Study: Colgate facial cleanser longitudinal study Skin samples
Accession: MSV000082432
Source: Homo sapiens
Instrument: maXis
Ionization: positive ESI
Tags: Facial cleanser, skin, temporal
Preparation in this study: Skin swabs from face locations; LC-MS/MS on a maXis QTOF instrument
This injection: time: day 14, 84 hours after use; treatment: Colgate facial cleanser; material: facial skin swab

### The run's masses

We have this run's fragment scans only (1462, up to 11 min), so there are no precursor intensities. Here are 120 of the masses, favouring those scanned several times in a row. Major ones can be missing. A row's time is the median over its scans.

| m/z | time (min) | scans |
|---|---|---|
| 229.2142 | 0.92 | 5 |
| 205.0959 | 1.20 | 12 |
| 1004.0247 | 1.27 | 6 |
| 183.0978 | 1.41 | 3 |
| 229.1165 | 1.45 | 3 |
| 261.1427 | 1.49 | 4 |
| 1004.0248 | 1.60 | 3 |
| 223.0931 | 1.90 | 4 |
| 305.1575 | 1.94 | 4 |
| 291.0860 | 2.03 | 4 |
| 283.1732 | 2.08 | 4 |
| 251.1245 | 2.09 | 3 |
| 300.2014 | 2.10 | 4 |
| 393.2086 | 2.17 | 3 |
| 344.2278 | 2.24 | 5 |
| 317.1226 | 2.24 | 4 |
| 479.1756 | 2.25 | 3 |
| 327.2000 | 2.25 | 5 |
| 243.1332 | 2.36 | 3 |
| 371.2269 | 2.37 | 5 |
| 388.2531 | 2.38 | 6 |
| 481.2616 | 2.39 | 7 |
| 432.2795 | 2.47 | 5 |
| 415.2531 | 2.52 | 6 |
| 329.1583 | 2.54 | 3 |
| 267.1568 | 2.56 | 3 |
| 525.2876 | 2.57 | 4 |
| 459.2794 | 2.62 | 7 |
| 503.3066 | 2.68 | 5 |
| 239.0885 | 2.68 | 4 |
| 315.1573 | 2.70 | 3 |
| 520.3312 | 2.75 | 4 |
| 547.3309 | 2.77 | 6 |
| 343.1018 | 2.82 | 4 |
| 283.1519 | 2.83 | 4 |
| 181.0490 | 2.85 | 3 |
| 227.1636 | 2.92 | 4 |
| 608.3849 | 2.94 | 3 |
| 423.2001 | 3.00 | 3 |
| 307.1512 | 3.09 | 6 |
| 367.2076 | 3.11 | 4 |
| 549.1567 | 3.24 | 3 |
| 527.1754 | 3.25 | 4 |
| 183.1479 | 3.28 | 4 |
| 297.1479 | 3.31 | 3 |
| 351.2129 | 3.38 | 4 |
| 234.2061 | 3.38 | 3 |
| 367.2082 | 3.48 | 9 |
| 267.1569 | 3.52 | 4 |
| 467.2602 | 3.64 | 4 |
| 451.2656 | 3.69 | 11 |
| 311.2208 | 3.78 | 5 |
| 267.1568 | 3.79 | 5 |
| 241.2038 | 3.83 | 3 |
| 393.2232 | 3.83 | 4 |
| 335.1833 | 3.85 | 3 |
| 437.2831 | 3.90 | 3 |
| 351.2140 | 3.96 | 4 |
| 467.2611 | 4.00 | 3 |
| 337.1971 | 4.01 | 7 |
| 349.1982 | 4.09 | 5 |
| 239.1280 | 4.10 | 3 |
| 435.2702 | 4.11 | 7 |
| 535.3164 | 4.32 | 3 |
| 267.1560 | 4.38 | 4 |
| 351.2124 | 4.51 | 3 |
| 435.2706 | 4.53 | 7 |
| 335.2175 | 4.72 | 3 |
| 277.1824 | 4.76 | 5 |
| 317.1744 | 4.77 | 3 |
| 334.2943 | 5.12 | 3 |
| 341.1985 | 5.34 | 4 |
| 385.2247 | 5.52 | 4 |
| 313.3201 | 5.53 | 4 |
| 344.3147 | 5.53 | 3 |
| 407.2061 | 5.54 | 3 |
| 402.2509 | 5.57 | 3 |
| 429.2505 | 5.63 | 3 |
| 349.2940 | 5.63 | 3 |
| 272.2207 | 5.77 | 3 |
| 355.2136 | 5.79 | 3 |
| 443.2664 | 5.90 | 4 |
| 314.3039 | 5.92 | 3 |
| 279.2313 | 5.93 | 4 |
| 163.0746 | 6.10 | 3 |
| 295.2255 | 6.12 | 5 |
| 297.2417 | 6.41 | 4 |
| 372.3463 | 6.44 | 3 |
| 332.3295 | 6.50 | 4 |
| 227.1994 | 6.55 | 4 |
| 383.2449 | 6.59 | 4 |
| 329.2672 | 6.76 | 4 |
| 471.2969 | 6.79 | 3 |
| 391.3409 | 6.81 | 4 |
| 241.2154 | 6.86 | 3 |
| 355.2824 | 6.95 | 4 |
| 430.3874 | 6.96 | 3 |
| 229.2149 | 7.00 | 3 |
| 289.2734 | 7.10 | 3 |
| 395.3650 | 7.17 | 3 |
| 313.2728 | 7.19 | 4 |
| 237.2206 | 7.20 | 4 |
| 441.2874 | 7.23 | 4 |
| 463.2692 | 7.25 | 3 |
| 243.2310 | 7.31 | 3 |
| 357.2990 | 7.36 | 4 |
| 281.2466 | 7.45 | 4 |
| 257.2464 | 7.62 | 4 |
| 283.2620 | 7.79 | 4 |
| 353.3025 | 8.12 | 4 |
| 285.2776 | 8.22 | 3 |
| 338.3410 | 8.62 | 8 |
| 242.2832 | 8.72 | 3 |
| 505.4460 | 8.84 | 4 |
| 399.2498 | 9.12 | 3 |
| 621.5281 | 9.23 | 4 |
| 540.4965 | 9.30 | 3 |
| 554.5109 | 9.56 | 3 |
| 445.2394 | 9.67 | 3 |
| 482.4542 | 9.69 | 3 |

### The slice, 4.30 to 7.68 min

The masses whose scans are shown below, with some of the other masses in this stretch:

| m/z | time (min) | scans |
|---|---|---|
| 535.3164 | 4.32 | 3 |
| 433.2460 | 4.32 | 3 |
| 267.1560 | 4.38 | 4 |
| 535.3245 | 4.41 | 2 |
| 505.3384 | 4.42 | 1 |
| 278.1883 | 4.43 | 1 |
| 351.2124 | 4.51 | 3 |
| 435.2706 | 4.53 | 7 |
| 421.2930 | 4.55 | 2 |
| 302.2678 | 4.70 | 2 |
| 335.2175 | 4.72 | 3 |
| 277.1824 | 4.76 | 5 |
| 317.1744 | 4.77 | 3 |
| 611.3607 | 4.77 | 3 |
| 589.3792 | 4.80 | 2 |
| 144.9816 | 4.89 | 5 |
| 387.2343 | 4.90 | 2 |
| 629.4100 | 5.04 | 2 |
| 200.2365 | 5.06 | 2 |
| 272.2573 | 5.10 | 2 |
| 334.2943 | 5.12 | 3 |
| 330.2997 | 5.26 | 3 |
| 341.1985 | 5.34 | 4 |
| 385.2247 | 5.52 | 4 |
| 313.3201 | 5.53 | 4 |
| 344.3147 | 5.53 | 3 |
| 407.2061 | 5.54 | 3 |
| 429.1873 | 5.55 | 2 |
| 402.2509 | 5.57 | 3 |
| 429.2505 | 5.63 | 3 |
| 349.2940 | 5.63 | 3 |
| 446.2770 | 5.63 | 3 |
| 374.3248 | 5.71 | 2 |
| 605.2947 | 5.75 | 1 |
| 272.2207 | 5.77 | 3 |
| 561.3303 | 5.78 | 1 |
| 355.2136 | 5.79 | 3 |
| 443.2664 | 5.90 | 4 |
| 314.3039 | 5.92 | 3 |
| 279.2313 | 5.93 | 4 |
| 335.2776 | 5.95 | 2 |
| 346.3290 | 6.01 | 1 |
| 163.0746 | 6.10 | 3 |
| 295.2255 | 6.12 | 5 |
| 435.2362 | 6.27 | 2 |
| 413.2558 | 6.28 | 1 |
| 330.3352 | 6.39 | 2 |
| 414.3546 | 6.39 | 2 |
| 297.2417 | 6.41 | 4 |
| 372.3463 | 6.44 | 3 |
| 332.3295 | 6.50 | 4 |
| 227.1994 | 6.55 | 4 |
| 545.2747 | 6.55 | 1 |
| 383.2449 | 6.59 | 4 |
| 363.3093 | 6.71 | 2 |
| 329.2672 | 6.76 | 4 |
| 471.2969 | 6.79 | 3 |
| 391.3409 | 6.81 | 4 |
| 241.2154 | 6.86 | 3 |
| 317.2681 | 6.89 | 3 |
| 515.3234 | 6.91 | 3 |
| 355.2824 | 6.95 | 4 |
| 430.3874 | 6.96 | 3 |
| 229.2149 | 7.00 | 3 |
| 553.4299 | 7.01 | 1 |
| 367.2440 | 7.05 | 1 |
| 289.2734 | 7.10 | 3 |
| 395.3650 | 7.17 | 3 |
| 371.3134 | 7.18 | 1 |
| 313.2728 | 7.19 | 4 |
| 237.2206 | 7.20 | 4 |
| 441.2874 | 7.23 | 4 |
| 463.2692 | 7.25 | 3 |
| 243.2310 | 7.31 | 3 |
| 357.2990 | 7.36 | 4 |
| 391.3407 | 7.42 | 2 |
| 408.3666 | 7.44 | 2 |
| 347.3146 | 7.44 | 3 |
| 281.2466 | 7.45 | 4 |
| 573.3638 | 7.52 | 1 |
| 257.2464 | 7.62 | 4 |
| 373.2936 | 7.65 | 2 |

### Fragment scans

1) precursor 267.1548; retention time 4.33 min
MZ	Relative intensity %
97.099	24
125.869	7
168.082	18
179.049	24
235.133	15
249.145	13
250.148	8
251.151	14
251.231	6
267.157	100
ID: Best ion formula, uncertain: C13H24NaO4+. This scan alone may not settle the call.

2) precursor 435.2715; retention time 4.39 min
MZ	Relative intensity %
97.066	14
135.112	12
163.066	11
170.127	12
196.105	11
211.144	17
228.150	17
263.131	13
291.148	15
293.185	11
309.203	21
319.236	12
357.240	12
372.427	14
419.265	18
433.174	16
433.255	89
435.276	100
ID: Best ion formula, uncertain: C25H39O6+. This scan alone may not settle the call.

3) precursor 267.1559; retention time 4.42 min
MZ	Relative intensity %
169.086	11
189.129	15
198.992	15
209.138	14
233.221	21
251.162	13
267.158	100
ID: Best ion formula, uncertain: C13H24NaO4+. This scan alone may not settle the call.

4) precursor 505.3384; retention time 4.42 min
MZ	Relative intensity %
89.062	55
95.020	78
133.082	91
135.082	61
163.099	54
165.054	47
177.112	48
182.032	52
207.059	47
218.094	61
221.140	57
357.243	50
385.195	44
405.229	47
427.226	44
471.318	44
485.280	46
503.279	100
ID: Best ion formula, uncertain: C24H50NaO9+. This ion alone may not settle the call.

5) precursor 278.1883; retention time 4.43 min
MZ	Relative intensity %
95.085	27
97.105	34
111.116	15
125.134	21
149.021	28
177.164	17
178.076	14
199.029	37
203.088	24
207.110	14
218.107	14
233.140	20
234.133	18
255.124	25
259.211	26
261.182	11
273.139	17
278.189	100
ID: Best ion formula, uncertain: C20H24N+. This scan alone may not settle the call.

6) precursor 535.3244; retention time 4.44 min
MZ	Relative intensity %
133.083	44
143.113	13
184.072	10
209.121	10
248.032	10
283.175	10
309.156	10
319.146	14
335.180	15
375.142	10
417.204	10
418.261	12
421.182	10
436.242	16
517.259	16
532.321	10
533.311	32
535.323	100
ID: No formula scored well. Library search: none.

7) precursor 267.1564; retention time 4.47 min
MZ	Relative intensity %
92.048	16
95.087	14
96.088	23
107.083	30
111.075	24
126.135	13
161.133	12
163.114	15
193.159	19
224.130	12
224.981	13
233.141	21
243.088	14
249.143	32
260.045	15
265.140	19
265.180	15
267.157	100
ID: Best ion formula, uncertain: C15H23O4+. This scan alone may not settle the call. Much of the strong signal is not assigned to this ion.

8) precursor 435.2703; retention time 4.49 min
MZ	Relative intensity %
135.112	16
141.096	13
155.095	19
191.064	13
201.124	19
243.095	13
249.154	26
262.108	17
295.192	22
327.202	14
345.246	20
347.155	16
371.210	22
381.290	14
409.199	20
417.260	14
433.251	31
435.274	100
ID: Best ion formula, uncertain: C25H39O6+. This scan alone may not settle the call. Much of the strong signal is not assigned to this ion.

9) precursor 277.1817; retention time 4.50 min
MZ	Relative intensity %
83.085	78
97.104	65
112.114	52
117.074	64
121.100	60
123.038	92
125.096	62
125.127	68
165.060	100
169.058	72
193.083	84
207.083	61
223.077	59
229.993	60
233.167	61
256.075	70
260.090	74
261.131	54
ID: Best ion formula, uncertain: C14H29O3S+. This scan alone may not settle the call. Much of the strong signal is not assigned to this ion.

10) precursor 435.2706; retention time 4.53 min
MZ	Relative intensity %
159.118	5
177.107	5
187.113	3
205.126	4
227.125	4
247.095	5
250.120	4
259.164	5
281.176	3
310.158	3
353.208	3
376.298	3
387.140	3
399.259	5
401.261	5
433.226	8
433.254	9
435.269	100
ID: Best ion formula, uncertain: C25H39O6+. This scan alone may not settle the call.

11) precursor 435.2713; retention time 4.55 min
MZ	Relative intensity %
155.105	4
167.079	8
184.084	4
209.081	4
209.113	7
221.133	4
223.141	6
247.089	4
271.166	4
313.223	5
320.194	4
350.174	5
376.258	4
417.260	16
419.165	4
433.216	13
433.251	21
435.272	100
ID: Best ion formula, uncertain: C25H39O6+. This scan alone may not settle the call.

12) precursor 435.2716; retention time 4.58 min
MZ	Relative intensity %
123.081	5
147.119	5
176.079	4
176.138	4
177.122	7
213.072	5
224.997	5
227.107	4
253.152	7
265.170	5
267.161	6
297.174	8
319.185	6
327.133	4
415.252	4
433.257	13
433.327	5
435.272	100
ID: Best ion formula, uncertain: C25H39O6+. This scan alone may not settle the call.

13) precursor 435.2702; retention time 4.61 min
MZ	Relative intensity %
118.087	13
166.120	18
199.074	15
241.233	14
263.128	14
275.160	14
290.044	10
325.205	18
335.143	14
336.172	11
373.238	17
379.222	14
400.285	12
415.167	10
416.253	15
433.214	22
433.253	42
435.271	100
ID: Best ion formula, uncertain: C25H39O6+. This scan alone may not settle the call.

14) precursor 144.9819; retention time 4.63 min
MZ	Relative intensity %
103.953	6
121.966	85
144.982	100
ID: Best ion formula, uncertain: C5H2N2NaS+. This scan alone may not settle the call.

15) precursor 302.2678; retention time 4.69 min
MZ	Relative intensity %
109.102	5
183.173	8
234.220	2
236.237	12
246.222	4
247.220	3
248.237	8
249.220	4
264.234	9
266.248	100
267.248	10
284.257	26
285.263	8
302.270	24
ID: Tentatively the lipid SPB 17:1;O3 (C17H35NO3, [M+H]+).
Fragment ions: 109.102: C8H13+; 183.173: C12H23O+ loss of C5H13NO2; 236.237: C16H30N+; 248.237: C17H30N+ loss of 3 H2O; 249.220: C17H29O+ loss of 2 H2O + NH3; 266.248: C17H32NO+ loss of 2 H2O; 284.257: C17H34NO2+ loss of H2O; 302.270: C17H36NO3+ (precursor)

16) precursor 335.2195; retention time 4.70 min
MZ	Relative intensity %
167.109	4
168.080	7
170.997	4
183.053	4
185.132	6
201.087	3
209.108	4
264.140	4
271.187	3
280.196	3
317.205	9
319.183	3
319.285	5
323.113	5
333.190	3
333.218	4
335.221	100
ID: Best ion formula, uncertain: C20H31O4+. This scan alone may not settle the call.

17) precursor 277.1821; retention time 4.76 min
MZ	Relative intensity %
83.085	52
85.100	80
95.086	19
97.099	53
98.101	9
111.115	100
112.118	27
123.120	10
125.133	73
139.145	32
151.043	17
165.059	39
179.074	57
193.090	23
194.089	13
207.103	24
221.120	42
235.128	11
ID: Best ion formula, uncertain: C14H29O3S+. This scan alone may not settle the call.
Ranked candidates: sodium-tetradecyl-sulfate, CCCCC(CC)CCC(CC(C)C)OS(=O)(=O)O as [M+H-H2O]+ (0.06); 1,2-bis(2-methylpropyl)cyclohexane-1-sulfonic acid, CC(C)CC1CCCCC1(CC(C)C)S(=O)(=O)O as [M+H]+ (0.05); not listed (0.89)
Fragment ions: 83.085: C6H11+ loss of C8H18O3S; 85.100: C6H13+ loss of C8H16O3S; 95.086: C7H11+; 111.115: C8H15+ loss of C6H14O3S; 125.133: C9H17+ loss of C5H12O3S; 179.074: C7H15O3S+ loss of C7H14; 193.090: C8H17O3S+ loss of C6H12; 207.103: C9H19O3S+ loss of C5H10; 221.120: C10H21O3S+ loss of C4H8

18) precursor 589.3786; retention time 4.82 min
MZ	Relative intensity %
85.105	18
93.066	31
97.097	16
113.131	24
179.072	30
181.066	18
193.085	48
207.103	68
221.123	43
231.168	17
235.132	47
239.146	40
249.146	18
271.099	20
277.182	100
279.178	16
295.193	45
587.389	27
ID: Composition C28H61O8S2+; not identified further. This scan alone may not settle the call.
Fragment ions: 113.131: C8H17+; 179.072: C7H15O3S+; 181.066: C10H13OS+; 193.085: C11H13O3+; 207.103: C9H19O3S+; 235.132: C14H19O3+; 239.146: C14H23OS+; 271.099: C13H19O4S+; 277.182: C14H29O3S+; 295.193: C14H31O4S+

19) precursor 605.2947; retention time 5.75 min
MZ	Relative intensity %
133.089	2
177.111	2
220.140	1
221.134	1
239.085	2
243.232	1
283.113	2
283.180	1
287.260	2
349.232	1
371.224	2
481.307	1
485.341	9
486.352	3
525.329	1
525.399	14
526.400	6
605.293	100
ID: Best ion formula, uncertain: C33H41N4O7+. This spectrum alone may not be enough to confirm it.

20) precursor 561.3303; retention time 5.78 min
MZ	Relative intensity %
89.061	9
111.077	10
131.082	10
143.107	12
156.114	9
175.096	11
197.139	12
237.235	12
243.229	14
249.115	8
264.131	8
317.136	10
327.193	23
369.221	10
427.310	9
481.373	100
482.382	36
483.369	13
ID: [M+H]+ of C25H52O11S; a weak lead is CCCCCCCCCCCOCCOCCOCCOCCOCCOCCOCCOS(=O)(=O)O or something close to it. This scan alone may not settle the call.
Fragment ions: 89.061: C4H9O2+; 143.107: C8H15O2+; 175.096: C8H15O4+; 243.229: C15H31O2+; 249.115: C11H21O4S+; 481.373: C25H53O8+ loss of SO3

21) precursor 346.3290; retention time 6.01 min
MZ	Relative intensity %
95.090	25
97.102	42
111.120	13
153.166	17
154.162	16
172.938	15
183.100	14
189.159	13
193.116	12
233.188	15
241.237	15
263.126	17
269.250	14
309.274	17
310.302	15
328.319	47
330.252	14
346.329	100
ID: Best ion formula, uncertain: C20H44NO3+. This scan alone may not settle the call. Much of the strong signal is not assigned to this ion.

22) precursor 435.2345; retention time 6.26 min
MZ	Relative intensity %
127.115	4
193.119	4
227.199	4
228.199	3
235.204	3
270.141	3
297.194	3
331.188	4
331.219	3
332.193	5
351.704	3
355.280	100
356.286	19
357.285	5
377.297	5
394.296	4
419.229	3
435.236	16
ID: Ion C19H40NaO7S+, likely [M+Na]+ of C19H40O7S; structure open.
Ranked candidates for C19H40O7S [M+Na]+: 2-[2-(2-tridecoxyethoxy)ethoxy]ethyl hydrogen sulfate, CCCCCCCCCCCCCOCCOCCOCCOS(=O)(=O)O (0.40); not listed (0.60)
Fragment ions: 227.199: C14H27O2+; 355.280: C19H40NaO4+ loss of SO3; 435.236: C19H40NaO7S+ (precursor)

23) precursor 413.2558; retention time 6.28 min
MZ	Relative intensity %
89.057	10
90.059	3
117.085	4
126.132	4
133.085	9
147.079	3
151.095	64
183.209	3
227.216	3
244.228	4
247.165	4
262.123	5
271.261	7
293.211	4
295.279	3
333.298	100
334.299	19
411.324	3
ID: Elutes with scan 22, and the two masses fit one molecule, C19H40O7S, as [M+Na]+ there and [M+H]+ here. [M+H]+ of C19H40O7S; a weak lead is 2-[2-(2-tridecoxyethoxy)ethoxy]ethyl hydrogen sulfate, CCCCCCCCCCCCCOCCOCCOCCOS(=O)(=O)O or something close to it.
Fragment ions: 133.085: C6H13O3+; 151.095: C6H15O4+; 271.261: C17H35O2+ loss of C2H6O5S; 333.298: C19H41O4+ loss of SO3

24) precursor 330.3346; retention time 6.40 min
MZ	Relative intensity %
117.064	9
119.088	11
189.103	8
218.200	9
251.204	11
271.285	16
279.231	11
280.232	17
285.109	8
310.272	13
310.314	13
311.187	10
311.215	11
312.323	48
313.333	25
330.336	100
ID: Best ion formula, uncertain: C20H44NO2+.

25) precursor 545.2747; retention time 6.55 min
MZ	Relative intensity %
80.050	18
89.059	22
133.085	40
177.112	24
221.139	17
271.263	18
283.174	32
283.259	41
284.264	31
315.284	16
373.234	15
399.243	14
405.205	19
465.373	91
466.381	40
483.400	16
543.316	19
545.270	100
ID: Fragments with one fitting formula: 89.059 C4H9O2+, 80.050 C5H6N+. No formula scored well. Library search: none.

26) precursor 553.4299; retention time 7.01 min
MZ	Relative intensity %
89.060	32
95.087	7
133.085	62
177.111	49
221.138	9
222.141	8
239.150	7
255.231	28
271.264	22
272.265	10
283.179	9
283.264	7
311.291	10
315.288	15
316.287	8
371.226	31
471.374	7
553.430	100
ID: Ion C29H61O9+, likely [M+H]+ of C29H60O9; structure open.
Ranked candidates for C29H60O9 [M+H]+: CCCCCCCCCCCCCOCCOCCOCCOCCOCCOCCOCCOCCO (0.23); not listed (0.77)
Fragment ions: 89.060: C4H9O2+; 133.085: C6H13O3+; 177.111: C8H17O4+; 221.138: C10H21O5+; 239.150: C10H23O6+; 255.231: C16H31O2+; 271.264: C17H35O2+; 283.264: C18H35O2+; 315.288: C19H39O3+; 371.226: C16H35O9+ loss of C13H26; 553.430: C29H61O9+ (precursor)

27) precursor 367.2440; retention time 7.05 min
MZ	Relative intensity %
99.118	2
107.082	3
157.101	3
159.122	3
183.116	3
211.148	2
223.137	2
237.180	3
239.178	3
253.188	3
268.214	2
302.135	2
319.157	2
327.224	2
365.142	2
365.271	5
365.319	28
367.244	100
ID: Composition C19H36NaO5+; not identified further. This ion alone may not settle the call.

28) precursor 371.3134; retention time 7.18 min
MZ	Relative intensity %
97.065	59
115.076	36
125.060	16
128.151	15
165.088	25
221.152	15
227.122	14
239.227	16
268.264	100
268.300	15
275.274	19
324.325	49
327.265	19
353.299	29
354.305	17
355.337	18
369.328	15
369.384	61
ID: Best ion formula, uncertain: C22H43O4+. This scan alone may not settle the call. Much of the strong signal is not assigned to this ion.

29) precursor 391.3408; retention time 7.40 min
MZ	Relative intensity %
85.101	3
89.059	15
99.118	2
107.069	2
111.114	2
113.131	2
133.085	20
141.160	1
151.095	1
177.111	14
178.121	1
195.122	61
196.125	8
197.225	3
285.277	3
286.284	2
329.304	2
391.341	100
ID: Composition C22H47O5+; not identified further.
Fragment ions: 85.101: C6H13+; 195.122: C8H19O5+ loss of C14H28; 197.225: C14H29+ loss of C8H18O5; 285.277: C18H37O2+ loss of C4H10O3; 391.341: C22H47O5+ (precursor)

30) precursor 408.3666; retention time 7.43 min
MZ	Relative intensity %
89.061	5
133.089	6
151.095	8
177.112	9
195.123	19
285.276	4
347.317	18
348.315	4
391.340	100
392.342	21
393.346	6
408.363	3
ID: [M+NH4]+ of C22H46O5; a weak lead is 2-[2-[2-(2-tetradecoxyethoxy)ethoxy]ethoxy]ethanol, CCCCCCCCCCCCCCOCCOCCOCCOCCO or something close to it.
Fragment ions: 151.095: C6H15O4+; 195.123: C8H19O5+; 347.317: C20H43O4+ loss of C2H7NO; 391.340: C22H47O5+ loss of NH3; 408.363: C22H50NO5+ (precursor)

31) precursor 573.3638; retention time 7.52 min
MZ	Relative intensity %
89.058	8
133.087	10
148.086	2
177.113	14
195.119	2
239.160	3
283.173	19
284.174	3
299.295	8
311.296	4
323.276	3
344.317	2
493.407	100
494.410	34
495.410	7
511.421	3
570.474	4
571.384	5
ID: Losses from the precursor: SO3 to 493.407. Fragments with one fitting formula: 89.058 C4H9O2+. No formula scored well. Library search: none.

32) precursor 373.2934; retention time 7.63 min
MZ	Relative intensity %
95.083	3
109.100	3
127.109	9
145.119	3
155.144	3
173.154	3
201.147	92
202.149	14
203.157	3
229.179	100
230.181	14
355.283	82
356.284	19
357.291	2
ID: Best ion formula, uncertain: C21H41O5+.
Fragment ions: 201.147: C11H21O3+ loss of C10H20O2; 229.179: C13H25O3+ loss of C8H16O2; 355.283: C21H39O4+ loss of H2O

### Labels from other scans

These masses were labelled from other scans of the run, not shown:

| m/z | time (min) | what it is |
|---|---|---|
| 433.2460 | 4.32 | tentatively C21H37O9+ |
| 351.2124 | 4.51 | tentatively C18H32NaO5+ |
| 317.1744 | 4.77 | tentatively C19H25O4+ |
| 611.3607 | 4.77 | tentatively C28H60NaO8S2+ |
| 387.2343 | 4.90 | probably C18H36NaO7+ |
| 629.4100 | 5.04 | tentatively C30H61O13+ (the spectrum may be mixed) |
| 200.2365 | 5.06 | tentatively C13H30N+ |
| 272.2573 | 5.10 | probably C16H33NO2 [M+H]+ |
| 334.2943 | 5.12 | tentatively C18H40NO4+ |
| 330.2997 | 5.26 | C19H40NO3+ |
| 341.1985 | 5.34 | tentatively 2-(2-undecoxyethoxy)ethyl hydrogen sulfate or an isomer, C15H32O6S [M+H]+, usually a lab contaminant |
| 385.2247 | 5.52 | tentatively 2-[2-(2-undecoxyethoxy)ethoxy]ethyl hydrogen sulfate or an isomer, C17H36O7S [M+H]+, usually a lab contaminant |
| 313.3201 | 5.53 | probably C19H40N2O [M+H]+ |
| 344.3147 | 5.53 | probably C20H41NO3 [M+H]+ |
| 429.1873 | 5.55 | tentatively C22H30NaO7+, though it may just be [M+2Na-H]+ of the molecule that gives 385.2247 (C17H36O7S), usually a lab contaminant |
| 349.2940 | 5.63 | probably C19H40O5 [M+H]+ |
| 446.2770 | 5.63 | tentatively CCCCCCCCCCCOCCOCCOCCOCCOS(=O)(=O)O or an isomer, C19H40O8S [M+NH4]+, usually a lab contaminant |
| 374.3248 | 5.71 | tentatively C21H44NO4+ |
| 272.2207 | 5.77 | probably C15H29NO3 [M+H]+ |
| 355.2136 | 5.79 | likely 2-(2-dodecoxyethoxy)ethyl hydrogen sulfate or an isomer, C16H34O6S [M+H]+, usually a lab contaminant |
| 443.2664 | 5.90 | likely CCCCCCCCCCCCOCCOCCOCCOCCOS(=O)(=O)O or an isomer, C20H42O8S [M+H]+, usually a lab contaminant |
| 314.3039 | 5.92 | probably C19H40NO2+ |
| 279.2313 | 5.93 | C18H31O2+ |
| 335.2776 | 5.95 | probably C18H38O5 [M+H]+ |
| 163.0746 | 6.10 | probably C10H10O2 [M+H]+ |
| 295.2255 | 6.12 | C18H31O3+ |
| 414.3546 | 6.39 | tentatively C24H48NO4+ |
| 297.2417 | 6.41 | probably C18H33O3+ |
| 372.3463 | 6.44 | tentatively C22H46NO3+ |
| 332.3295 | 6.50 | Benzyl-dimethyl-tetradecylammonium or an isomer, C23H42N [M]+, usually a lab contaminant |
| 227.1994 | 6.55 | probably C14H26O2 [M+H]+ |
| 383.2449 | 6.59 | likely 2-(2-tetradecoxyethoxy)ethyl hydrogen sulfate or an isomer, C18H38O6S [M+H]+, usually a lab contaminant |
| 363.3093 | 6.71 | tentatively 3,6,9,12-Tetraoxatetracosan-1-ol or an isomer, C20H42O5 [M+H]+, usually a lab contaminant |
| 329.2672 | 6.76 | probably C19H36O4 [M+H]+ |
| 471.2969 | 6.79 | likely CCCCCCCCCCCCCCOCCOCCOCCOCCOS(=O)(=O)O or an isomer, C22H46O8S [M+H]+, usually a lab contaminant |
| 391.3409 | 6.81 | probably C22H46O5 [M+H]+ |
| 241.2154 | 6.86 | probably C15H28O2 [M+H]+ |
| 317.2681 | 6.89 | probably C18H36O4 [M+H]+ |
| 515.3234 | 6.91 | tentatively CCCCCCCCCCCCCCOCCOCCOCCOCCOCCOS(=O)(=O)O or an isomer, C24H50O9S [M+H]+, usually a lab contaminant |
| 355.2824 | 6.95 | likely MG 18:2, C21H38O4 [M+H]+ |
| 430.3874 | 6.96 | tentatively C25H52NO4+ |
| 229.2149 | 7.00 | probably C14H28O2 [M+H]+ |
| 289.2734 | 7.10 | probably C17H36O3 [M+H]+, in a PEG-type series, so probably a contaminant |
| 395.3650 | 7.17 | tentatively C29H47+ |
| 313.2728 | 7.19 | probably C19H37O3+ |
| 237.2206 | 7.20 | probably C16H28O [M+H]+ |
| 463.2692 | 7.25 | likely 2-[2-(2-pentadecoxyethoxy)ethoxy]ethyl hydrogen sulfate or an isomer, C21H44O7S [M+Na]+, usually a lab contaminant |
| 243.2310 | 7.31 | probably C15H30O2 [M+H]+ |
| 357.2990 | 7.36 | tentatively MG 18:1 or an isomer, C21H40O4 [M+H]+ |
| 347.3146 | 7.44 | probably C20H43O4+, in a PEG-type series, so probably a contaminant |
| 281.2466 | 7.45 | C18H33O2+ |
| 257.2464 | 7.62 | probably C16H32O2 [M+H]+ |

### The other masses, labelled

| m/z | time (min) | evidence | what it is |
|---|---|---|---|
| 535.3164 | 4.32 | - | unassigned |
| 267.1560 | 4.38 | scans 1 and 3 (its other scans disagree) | tentatively C13H24NaO4+ |
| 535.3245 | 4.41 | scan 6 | unassigned |
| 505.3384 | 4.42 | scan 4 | tentatively C24H50NaO9+ |
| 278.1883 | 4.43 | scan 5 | tentatively C20H24N+ |
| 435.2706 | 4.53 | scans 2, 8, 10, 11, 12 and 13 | tentatively C25H39O6+ |
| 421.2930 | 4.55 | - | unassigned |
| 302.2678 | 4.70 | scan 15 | tentatively SPB 17:1;O3, C17H35NO3 [M+H]+ |
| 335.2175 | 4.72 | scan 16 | tentatively C20H31O4+ |
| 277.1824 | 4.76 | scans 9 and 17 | tentatively C14H29O3S+ (the spectrum may be mixed) |
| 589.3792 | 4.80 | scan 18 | probably C28H61O8S2+ |
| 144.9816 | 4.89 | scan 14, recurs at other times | tentatively C5H2N2NaS+ (perhaps background, or a peak's tail) |
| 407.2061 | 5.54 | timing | probably [M+Na]+ of the molecule that gives 385.2247 (C17H36O7S), usually a lab contaminant |
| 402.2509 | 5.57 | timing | probably [M+NH4]+ of the molecule that gives 385.2247 (C17H36O7S), usually a lab contaminant |
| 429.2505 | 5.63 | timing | probably [M+H]+ of the molecule that gives 446.2770 (tentatively CCCCCCCCCCCOCCOCCOCCOCCOS(=O)(=O)O or an isomer), usually a lab contaminant |
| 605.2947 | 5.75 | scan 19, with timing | tentatively C33H41N4O7+, though it may just be [M+2Na-H]+ of the molecule that gives 561.3303 (tentatively CCCCCCCCCCCOCCOCCOCCOCCOCCOCCOCCOS(=O)(=O)O or an isomer), usually a lab contaminant |
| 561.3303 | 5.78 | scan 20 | tentatively CCCCCCCCCCCOCCOCCOCCOCCOCCOCCOCCOS(=O)(=O)O or an isomer, C25H52O11S [M+H]+, usually a lab contaminant |
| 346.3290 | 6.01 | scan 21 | tentatively C20H44NO3+ (the spectrum may be mixed) |
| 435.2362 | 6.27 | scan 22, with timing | probably [M+Na]+ of the molecule that gives 413.2558 (C19H40O7S), usually a lab contaminant |
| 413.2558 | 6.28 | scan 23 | tentatively 2-[2-(2-tridecoxyethoxy)ethoxy]ethyl hydrogen sulfate or an isomer, C19H40O7S [M+H]+, usually a lab contaminant |
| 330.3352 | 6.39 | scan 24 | tentatively C20H44NO2+ |
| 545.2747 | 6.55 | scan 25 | unassigned |
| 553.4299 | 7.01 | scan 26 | probably C29H60O9 [M+H]+ |
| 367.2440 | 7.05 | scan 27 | probably C19H36NaO5+ |
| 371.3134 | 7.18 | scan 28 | tentatively C22H43O4+ (the spectrum may be mixed) |
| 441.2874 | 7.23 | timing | probably [M+H]+ of the molecule that gives 463.2692 (C21H44O7S), usually a lab contaminant |
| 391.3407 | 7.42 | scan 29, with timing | probably [M+H]+ of the molecule that gives 408.3666 (C22H46O5), usually a lab contaminant |
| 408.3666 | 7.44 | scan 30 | tentatively 2-[2-[2-(2-tetradecoxyethoxy)ethoxy]ethoxy]ethanol or an isomer, C22H46O5 [M+NH4]+, usually a lab contaminant |
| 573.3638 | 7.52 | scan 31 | unassigned |
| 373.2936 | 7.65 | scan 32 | tentatively C21H41O5+ |

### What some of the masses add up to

- At 5.52 min, 3 masses probably come from one molecule, tentatively 2-[2-(2-undecoxyethoxy)ethoxy]ethyl hydrogen sulfate or an isomer (C17H36O7S), usually a lab contaminant: 385.2247 [M+H]+, 407.2061 [M+Na]+ and 402.2509 [M+NH4]+.
- At 5.63 min, 2 masses probably come from one molecule, tentatively CCCCCCCCCCCOCCOCCOCCOCCOS(=O)(=O)O or an isomer (C19H40O8S), usually a lab contaminant: 446.2770 [M+NH4]+ and 429.2505 [M+H]+.
- At 6.28 min, 2 masses probably come from one molecule, tentatively 2-[2-(2-tridecoxyethoxy)ethoxy]ethyl hydrogen sulfate or an isomer (C19H40O7S), usually a lab contaminant: 413.2558 [M+H]+ and 435.2362 [M+Na]+.
- At 7.25 min, 2 masses probably come from one molecule, likely 2-[2-(2-pentadecoxyethoxy)ethoxy]ethyl hydrogen sulfate or an isomer (C21H44O7S), usually a lab contaminant: 463.2692 [M+Na]+ and 441.2874 [M+H]+.
- At 7.44 min, 2 masses probably come from one molecule, tentatively 2-[2-[2-(2-tetradecoxyethoxy)ethoxy]ethoxy]ethanol or an isomer (C22H46O5), usually a lab contaminant: 408.3666 [M+NH4]+ and 391.3407 [M+H]+.